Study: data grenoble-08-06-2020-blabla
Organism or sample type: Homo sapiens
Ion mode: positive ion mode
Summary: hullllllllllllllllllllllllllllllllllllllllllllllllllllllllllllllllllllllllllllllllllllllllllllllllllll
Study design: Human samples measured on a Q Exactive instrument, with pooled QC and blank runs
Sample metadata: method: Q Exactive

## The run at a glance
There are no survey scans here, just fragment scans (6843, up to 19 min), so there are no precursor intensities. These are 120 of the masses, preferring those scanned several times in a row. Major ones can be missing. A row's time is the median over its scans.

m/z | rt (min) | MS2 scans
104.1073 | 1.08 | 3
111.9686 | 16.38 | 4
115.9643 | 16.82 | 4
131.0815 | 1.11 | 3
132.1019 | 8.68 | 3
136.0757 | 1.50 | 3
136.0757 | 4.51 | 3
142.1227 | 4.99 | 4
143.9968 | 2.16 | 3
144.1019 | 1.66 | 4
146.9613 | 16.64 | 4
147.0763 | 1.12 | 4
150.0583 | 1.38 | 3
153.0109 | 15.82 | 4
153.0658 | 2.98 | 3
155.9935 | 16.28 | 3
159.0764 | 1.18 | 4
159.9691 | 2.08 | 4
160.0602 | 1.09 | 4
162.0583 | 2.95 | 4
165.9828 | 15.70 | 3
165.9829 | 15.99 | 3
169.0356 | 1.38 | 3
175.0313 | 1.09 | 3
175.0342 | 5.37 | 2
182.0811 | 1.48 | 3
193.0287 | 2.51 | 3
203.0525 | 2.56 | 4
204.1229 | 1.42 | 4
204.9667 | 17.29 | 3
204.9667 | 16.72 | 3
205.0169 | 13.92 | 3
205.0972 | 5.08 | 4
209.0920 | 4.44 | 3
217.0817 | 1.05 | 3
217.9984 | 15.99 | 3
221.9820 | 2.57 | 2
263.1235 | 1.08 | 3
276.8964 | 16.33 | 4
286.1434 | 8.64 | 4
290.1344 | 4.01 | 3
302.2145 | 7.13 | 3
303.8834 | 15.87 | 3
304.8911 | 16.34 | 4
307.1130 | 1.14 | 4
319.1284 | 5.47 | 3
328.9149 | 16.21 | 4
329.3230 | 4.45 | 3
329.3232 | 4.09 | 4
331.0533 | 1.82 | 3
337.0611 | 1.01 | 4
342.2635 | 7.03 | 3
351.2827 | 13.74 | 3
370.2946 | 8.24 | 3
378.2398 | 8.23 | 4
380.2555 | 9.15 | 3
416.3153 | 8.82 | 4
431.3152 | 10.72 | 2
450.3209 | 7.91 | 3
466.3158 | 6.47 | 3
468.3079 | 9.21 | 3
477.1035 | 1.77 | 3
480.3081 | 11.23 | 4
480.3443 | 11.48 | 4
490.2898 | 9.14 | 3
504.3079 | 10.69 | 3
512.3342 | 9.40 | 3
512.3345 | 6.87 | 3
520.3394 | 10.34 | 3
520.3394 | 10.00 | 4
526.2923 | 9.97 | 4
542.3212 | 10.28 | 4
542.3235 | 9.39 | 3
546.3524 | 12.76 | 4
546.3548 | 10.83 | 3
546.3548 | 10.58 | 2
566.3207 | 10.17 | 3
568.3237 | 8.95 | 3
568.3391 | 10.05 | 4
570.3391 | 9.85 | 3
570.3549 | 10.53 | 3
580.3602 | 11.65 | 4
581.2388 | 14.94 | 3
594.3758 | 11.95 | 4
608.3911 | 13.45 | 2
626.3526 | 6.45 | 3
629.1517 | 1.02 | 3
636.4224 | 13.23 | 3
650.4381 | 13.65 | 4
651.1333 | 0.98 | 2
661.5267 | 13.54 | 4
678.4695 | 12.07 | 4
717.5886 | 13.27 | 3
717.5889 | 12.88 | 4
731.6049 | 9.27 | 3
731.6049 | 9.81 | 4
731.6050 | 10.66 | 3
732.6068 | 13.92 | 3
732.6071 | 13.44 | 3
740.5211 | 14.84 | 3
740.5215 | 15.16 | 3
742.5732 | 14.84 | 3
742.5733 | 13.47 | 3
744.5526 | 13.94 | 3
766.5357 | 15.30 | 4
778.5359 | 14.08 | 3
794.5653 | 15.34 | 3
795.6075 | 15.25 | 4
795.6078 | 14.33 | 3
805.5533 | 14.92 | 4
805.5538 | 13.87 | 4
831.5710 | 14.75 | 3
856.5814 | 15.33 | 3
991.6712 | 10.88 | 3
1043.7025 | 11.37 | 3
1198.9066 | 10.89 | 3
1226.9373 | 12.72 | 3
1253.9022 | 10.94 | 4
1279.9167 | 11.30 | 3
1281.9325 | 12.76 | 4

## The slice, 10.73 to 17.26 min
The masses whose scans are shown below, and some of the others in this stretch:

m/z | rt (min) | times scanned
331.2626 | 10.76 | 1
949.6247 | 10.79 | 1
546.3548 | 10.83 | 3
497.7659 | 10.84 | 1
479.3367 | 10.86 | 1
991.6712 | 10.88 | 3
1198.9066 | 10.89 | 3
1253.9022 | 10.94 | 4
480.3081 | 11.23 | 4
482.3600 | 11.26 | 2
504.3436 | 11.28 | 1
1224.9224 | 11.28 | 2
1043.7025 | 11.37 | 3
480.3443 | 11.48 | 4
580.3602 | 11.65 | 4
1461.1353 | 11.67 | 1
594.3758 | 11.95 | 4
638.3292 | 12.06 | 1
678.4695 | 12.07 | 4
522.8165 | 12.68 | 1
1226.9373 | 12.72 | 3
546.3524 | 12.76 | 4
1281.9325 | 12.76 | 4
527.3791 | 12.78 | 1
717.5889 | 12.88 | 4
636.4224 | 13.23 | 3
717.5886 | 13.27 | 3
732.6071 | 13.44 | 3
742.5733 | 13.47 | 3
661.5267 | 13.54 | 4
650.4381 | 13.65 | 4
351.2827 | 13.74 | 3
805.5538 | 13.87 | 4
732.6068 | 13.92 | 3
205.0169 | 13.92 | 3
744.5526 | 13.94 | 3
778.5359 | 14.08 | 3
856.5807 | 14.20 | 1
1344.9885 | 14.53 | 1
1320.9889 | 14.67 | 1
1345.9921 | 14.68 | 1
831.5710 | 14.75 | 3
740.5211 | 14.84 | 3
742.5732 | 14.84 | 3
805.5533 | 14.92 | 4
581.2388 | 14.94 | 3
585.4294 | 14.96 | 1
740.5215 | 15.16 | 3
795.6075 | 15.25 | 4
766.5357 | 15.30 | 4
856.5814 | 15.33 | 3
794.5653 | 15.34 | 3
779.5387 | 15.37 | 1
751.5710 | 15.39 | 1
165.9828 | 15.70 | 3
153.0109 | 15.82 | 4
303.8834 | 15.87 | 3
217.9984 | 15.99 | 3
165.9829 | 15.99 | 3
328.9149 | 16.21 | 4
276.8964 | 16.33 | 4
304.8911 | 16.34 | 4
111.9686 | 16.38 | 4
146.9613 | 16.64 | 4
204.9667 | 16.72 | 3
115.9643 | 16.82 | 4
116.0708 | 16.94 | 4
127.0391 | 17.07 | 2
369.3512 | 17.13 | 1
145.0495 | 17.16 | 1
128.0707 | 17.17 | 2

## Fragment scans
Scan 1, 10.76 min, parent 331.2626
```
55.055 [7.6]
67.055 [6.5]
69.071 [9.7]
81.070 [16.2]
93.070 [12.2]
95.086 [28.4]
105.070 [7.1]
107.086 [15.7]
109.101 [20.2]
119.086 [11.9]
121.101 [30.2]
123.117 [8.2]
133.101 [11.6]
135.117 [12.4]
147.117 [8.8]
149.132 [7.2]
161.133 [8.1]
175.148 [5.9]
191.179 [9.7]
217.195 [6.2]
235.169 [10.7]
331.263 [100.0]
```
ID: Tentatively the lipid FA 22:4;O (C22H36O3, [M+H-H2O]+).
Peaks: 55.055 = C4H7+; 67.055 = C5H7+; 69.071 = C5H9+; 81.070 = C6H9+; 93.070 = C7H9+; 95.086 = C7H11+; 105.070 = C8H9+; 107.086 = C8H11+; 109.101 = C8H13+; 119.086 = C9H11+; 121.101 = C9H13+; 123.117 = C9H15+; 133.101 = C10H13+; 135.117 = C10H15+; 147.117 = C11H15+; 149.132 = C11H17+; 161.133 = C12H17+; 175.148 = C13H19+; 191.179 = C14H23+; 217.195 = C16H25+; 235.169 = C15H23O2+ (loss of C7H12); 331.263 = precursor

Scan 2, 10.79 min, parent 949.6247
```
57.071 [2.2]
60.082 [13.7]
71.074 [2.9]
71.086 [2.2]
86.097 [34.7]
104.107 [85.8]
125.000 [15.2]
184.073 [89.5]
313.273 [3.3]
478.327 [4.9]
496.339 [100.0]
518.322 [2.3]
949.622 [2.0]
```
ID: By mass alone: 104.107 C5H14NO+, 86.097 C5H12N+. No confident formula. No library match.

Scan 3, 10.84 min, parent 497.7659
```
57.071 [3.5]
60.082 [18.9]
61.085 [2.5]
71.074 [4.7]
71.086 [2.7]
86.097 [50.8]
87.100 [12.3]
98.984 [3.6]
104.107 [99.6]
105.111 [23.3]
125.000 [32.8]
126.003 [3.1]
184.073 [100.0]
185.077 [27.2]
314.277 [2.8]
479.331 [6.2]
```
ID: By mass alone: 104.107 C5H14NO+, 86.097 C5H12N+. No confident formula. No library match.

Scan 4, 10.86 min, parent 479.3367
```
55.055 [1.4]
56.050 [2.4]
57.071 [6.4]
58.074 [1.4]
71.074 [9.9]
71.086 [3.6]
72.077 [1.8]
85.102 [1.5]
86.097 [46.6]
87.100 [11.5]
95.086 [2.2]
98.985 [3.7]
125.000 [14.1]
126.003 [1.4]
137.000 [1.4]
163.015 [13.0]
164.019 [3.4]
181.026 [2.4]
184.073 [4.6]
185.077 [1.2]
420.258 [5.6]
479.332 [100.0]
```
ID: By mass alone: 86.097 C5H12N+, 71.086 C5H11+. No confident formula. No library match.

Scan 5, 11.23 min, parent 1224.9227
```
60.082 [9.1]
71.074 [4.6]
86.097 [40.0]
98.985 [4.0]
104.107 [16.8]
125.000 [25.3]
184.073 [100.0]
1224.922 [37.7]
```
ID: By mass alone: 104.107 C5H14NO+, 86.097 C5H12N+. No confident formula. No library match.

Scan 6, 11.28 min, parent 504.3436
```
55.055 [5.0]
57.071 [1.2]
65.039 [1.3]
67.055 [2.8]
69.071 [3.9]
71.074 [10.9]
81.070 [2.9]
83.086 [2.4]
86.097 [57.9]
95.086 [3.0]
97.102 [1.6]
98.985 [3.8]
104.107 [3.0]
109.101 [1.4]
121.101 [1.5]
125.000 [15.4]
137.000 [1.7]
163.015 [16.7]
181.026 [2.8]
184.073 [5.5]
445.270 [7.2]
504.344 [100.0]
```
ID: Tentatively the lipid LPC O-16:0 (C24H52NO6P, [M+Na]+). This ion alone may not settle the call.
Peaks: 55.055 = C4H7+; 67.055 = C5H7+; 69.071 = C5H9+; 81.070 = C6H9+; 83.086 = C6H11+; 86.097 = C5H12N+; 95.086 = C7H11+; 104.107 = C5H14NO+; 445.270 = C21H43NaO6P+ (loss of C3H9N); 504.344 = precursor

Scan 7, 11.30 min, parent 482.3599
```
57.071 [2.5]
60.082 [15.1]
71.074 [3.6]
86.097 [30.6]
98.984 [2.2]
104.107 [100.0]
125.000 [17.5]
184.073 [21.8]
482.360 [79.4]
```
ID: Comes out with scan 6, and the two masses fit one molecule, C24H52NO6P, as [M+Na]+ there and [M+H]+ here. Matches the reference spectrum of LPC O-16:0: C24H52NO6P, ion [M+H]+.
Peaks: 57.071 = C4H9+; 60.082 = C3H10N+; 86.097 = C5H12N+; 104.107 = C5H14NO+; 125.000 = C2H6O4P+; 184.073 = C5H15NO4P+; 482.360 = precursor

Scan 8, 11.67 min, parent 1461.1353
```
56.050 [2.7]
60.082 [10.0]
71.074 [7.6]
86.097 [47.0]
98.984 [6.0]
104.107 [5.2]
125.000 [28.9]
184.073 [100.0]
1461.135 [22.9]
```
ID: By mass alone: 104.107 C5H14NO+, 86.097 C5H12N+. No confident formula. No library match.

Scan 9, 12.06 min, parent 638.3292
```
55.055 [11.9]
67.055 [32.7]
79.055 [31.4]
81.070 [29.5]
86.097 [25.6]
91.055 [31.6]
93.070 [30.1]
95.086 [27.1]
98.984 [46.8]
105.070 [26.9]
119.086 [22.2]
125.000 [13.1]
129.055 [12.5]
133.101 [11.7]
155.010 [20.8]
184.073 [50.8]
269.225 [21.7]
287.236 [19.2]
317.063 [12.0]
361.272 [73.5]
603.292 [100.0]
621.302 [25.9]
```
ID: Ion formula C29H53NO12P+; adduct and structure open. Class: Glycerophospholipids.
Peaks: 55.055 = C4H7+; 67.055 = C5H7+; 79.055 = C6H7+; 81.070 = C6H9+; 91.055 = C7H7+; 93.070 = C7H9+; 95.086 = C7H11+; 98.984 = H4O4P+; 105.070 = C8H9+; 119.086 = C9H11+; 125.000 = C2H6O4P+; 129.055 = C6H9O3+; 133.101 = C10H13+; 155.010 = C3H8O5P+; 184.073 = C5H15NO4P+

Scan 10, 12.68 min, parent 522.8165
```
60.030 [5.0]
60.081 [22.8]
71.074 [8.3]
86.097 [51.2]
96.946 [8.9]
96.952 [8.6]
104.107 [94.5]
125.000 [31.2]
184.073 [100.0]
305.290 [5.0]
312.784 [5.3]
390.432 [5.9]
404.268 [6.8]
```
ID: By mass alone: 104.107 C5H14NO+, 86.097 C5H12N+. No confident formula. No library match.

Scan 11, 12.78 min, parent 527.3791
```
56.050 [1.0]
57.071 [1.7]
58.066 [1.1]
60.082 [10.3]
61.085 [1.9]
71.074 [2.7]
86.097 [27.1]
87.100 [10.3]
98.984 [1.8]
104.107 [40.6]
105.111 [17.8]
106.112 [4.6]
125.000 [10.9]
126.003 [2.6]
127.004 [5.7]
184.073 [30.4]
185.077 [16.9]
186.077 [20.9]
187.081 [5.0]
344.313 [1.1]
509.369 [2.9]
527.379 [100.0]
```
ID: By mass alone: 104.107 C5H14NO+, 86.097 C5H12N+. No confident formula. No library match.

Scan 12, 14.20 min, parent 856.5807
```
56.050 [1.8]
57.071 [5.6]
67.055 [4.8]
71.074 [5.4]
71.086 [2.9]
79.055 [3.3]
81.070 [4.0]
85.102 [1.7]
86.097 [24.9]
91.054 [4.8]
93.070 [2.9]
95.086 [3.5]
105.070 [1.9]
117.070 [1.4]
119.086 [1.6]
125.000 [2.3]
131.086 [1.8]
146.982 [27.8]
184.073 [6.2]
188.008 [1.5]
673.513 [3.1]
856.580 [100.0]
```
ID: By mass alone: 131.086 C10H11+, 119.086 C9H11+, 117.070 C9H9+, 105.070 C8H9+, 95.086 C7H11+, 93.070 C7H9+, 91.054 C7H7+, 86.097 C5H12N+, 85.102 C6H13+, 81.070 C6H9+, 79.055 C6H7+, 71.086 C5H11+. No confident formula. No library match.

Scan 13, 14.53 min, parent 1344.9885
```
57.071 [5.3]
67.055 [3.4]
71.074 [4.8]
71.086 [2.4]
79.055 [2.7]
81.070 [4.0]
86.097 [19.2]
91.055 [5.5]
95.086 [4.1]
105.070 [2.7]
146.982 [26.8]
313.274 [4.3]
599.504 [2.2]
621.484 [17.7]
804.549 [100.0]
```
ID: By mass alone: 91.055 C7H7+, 86.097 C5H12N+. No confident formula. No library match.

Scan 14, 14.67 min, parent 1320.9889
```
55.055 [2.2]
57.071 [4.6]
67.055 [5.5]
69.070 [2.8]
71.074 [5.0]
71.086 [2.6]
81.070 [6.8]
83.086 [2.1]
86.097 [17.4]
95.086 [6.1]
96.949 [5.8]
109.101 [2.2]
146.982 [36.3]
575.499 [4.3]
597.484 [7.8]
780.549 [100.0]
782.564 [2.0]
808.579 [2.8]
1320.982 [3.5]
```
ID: By mass alone: 95.086 C7H11+, 86.097 C5H12N+, 81.070 C6H9+, 67.055 C5H7+. No confident formula. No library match.

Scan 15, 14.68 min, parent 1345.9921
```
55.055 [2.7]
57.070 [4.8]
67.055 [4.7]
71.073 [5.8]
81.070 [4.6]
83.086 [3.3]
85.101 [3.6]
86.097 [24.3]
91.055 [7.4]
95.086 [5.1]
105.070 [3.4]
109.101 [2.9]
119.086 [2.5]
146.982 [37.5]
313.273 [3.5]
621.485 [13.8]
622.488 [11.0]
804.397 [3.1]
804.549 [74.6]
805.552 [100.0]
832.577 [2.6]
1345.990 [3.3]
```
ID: By mass alone: 95.086 C7H11+, 91.055 C7H7+, 86.097 C5H12N+. No confident formula. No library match.

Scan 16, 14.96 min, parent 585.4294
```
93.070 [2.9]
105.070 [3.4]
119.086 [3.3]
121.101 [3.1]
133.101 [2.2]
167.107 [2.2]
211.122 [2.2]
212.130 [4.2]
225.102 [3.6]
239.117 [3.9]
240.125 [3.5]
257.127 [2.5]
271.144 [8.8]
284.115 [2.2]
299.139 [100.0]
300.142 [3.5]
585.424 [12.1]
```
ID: Ion formula C40H57O3+; adduct and structure open. This scan alone may not settle the call. Some main peaks are unassigned, so the spectrum may be mixed.

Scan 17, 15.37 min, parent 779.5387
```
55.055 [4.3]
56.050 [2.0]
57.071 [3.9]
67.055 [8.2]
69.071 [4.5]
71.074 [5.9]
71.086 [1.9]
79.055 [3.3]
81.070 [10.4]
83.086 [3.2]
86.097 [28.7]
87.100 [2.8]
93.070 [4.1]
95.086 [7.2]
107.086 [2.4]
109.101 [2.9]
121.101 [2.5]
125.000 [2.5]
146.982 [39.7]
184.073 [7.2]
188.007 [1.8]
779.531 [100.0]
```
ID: Probably PC 34:3, C42H78NO8P, as [M+Na]+. The selected precursor is its M+1 isotope peak.

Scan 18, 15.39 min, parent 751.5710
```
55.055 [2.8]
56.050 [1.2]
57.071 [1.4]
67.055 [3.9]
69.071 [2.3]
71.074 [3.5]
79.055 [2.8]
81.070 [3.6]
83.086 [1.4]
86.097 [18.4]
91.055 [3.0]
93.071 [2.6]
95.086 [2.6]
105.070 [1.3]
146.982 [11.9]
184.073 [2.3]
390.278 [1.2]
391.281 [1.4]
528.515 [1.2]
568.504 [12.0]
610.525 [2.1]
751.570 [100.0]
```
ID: By mass alone: 105.070 C8H9+, 95.086 C7H11+, 93.071 C7H9+, 91.055 C7H7+, 86.097 C5H12N+, 83.086 C6H11+, 81.070 C6H9+, 79.055 C6H7+. No confident formula. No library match.

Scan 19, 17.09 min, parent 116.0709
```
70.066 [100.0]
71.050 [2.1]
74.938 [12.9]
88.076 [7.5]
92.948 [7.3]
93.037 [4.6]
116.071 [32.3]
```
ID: C5H9NO2, seen as [M+H]+; assigned to Proline, O=C(O)C1CCCN1.
Peaks: 70.066 = C4H8N+ pyrrolinium (proline/pyrrolidine immonium); 88.076 = C4H10NO+ (loss of CO); 116.071 = precursor
Candidates for C5H9NO2 [M+H]+, with the chance of each: Proline, O=C(O)C1CCCN1 0.96; none of these 0.04

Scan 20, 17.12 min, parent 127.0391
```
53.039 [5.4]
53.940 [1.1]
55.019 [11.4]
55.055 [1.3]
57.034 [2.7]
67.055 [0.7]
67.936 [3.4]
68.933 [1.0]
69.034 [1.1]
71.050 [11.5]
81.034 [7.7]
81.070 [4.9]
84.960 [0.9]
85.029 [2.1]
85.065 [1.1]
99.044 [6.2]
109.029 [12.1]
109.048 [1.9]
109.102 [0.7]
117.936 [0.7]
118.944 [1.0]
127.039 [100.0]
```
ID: Ion formula C6H7O3+; adduct and structure open.
Peaks: 53.039 = C4H5+ (loss of C2H2O3); 55.019 = C3H3O+ (loss of C3H4O2); 55.055 = C4H7+ (loss of C2O3); 57.034 = C3H5O+ (loss of C3H2O2); 69.034 = C4H5O+ (loss of C2H2O2); 71.050 = C4H7O+ (loss of C2O2); 81.034 = C5H5O+ (loss of CH2O2); 85.029 = C4H5O2+ (loss of C2H2O); 99.044 = C5H7O2+ (loss of CO); 109.029 = C6H5O2+ (loss of H2O); 127.039 = precursor

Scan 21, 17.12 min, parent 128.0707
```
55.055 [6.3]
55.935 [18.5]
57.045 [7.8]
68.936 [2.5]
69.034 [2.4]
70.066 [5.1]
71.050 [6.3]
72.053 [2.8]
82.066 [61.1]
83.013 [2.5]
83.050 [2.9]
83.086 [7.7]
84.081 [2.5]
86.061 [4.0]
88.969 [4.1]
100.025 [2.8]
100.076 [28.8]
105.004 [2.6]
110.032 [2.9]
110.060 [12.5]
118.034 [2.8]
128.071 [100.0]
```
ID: Ion formula C6H10NO2+; adduct and structure open.
Peaks: 55.055 = C4H7+ (loss of C2H3NO2); 70.066 = C4H8N+ (loss of C2H2O2); 71.050 = C4H7O+ (loss of C2H3NO); 82.066 = C5H8N+ (loss of CH2O2); 83.013 = C4H3O2+ (loss of C2H7N); 83.050 = C5H7O+ (loss of CH3NO); 84.081 = C5H10N+ (loss of CO2); 86.061 = C4H8NO+ (loss of C2H2O); 100.076 = C5H10NO+ (loss of CO); 110.060 = C6H8NO+ (loss of H2O); 128.071 = precursor

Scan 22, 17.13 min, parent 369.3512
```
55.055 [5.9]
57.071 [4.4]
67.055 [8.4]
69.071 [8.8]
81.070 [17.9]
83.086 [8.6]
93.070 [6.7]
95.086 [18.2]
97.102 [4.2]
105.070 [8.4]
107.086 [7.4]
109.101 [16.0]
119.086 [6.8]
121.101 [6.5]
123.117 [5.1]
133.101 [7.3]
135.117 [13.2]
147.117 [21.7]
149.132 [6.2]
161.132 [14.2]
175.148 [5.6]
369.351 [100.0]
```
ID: Ion formula C27H45+; adduct and structure open.
Peaks: 55.055 = C4H7+; 57.071 = C4H9+; 67.055 = C5H7+; 69.071 = C5H9+; 81.070 = C6H9+; 83.086 = C6H11+; 93.070 = C7H9+; 95.086 = C7H11+; 97.102 = C7H13+; 105.070 = C8H9+; 107.086 = C8H11+; 109.101 = C8H13+; 119.086 = C9H11+; 121.101 = C9H13+; 123.117 = C9H15+; 133.101 = C10H13+; 135.117 = C10H15+; 147.117 = C11H15+; 149.132 = C11H17+; 161.132 = C12H17+; 175.148 = C13H19+; 369.351 = precursor
Candidates, with the chance of each: Cholestan-3-One, CC(C)CCCC(C)C1CCC2C3CCC4CC(=O)CCC4(C)C3CCC12C as [M+H-H2O]+ 0.18; 5-beta-cholestan-3-beta,6-beta-diol, CC(C)CCCC(C)C1CCC2C3CC(O)C4CC(O)CCC4(C)C3CCC12C as [M+H-2H2O]+ 0.07; 5beta-cholestane-3alpha,7alpha-diol, CC(C)CCCC(C)C1CCC2C3C(O)CC4CC(O)CCC4(C)C3CCC12C as [M+H-2H2O]+ 0.06; 5alpha-Hydroxycholesterol, CC(C)CCCC(C)C1CCC2C3CCC4(O)CC(O)CCC4(C)C3CCC12C as [M+H-2H2O]+ 0.06; CC(C)CCCC(C)C1CCC2C3CCC4CC(O)CC(O)C4(C)C3CCC12C as [M+H-2H2O]+ 0.05; none of these 0.58

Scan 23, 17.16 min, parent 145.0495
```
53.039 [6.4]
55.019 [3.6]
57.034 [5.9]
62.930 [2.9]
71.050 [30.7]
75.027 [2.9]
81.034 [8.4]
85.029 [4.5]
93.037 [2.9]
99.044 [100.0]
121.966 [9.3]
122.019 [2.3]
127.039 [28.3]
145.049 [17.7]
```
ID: Ion formula C6H9O4+; adduct and structure open.
Peaks: 53.039 = C4H5+ (loss of C2H4O4); 57.034 = C3H5O+ (loss of C3H4O3); 71.050 = C4H7O+ (loss of C2H2O3); 81.034 = C5H5O+ (loss of CH2O2 + H2O); 85.029 = C4H5O2+ (loss of C2H4O2); 99.044 = C5H7O2+ (loss of CH2O2); 127.039 = C6H7O3+ (loss of H2O); 145.049 = precursor

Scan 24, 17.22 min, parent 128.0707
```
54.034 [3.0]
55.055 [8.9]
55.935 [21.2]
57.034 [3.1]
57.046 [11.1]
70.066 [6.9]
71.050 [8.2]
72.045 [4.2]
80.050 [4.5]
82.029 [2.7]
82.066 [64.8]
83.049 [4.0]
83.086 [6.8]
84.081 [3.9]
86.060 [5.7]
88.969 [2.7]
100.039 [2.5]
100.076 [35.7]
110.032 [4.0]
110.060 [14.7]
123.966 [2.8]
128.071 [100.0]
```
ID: Ion formula C6H10NO2+; adduct and structure open.
Peaks: 54.034 = C3H4N+ (loss of C3H6O2); 55.055 = C4H7+ (loss of C2H3NO2); 57.034 = C3H5O+ (loss of C3H5NO); 70.066 = C4H8N+ (loss of C2H2O2); 71.050 = C4H7O+ (loss of C2H3NO); 72.045 = C3H6NO+ (loss of C3H4O); 80.050 = C5H6N+ (loss of CH4O2); 82.029 = C4H4NO+ (loss of C2H6O); 82.066 = C5H8N+ (loss of CH2O2); 83.049 = C5H7O+ (loss of CH3NO); 84.081 = C5H10N+ (loss of CO2); 86.060 = C4H8NO+ (loss of C2H2O); 100.076 = C5H10NO+ (loss of CO); 110.060 = C6H8NO+ (loss of H2O); 128.071 = precursor

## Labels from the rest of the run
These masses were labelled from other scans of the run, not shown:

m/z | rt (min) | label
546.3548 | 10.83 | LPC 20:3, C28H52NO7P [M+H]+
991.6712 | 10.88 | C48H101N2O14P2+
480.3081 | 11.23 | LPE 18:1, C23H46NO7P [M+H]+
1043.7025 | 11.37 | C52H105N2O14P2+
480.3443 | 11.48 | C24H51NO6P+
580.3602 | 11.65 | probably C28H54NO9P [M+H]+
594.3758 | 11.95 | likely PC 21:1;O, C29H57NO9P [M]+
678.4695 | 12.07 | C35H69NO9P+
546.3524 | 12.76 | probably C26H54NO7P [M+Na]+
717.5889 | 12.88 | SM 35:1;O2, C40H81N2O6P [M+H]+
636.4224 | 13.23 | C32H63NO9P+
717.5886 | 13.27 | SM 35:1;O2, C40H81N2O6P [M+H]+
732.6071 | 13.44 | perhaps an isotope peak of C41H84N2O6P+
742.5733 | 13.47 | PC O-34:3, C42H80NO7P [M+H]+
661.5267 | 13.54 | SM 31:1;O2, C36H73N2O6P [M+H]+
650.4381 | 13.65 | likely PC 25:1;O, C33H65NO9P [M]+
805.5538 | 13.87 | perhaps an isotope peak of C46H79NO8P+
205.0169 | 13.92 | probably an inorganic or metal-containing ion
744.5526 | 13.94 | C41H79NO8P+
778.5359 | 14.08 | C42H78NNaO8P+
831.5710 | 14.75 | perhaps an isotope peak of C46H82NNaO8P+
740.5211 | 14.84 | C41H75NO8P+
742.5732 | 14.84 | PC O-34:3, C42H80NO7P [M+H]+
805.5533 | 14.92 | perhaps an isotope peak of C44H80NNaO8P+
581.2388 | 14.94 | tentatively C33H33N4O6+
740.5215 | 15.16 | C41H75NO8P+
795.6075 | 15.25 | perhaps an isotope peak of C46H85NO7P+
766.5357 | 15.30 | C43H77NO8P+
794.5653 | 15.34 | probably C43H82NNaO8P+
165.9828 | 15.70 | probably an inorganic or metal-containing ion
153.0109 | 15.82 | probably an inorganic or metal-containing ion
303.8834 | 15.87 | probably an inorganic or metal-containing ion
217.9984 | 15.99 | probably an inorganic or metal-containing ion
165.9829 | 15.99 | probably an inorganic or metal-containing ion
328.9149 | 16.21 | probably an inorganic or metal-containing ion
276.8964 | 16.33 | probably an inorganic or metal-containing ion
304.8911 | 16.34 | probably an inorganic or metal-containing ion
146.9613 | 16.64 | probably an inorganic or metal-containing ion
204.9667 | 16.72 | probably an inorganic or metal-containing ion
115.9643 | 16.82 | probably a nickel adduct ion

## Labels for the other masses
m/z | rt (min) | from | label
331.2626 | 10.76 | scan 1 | tentatively FA 22:4;O, C22H36O3 [M+H-H2O]+
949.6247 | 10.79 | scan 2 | unknown
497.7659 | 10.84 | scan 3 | unknown
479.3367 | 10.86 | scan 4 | unknown
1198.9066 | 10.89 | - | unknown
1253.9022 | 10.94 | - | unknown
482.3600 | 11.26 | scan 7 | putatively LPC O-16:0, C24H52NO6P [M+H]+
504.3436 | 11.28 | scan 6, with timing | probably [M+Na]+ of the molecule that gives 482.3600 (putatively LPC O-16:0)
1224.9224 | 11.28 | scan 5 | unknown
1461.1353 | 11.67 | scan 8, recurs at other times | unknown (perhaps background, or a peak's tail)
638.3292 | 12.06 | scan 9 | C29H53NO12P+
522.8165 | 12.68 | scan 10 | unknown
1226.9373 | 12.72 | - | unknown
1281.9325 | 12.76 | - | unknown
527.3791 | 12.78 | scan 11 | unknown
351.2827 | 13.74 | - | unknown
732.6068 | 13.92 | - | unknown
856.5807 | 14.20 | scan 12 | unknown
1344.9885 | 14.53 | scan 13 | unknown
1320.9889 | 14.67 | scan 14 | unknown
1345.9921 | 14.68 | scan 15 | unknown
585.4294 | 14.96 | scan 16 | probably C40H57O3+ (the spectrum may be mixed)
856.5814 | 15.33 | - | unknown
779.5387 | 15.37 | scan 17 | perhaps an isotope peak of C42H78NNaO8P+
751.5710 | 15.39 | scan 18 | unknown
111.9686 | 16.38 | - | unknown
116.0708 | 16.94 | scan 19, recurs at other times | Proline, C5H9NO2 [M+H]+ (perhaps background, or a peak's tail)
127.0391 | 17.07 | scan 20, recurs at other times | C6H7O3+ (perhaps background, or a peak's tail)
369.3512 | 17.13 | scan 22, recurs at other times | C27H45+ (perhaps background, or a peak's tail)
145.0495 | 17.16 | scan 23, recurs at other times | C6H9O4+ (perhaps background, or a peak's tail)
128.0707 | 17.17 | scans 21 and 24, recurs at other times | C6H10NO2+ (perhaps background, or a peak's tail)

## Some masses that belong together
- At 11.26 min, 2 masses probably come from one molecule, putatively LPC O-16:0 (C24H52NO6P): 482.3600 [M+H]+ and 504.3436 [M+Na]+.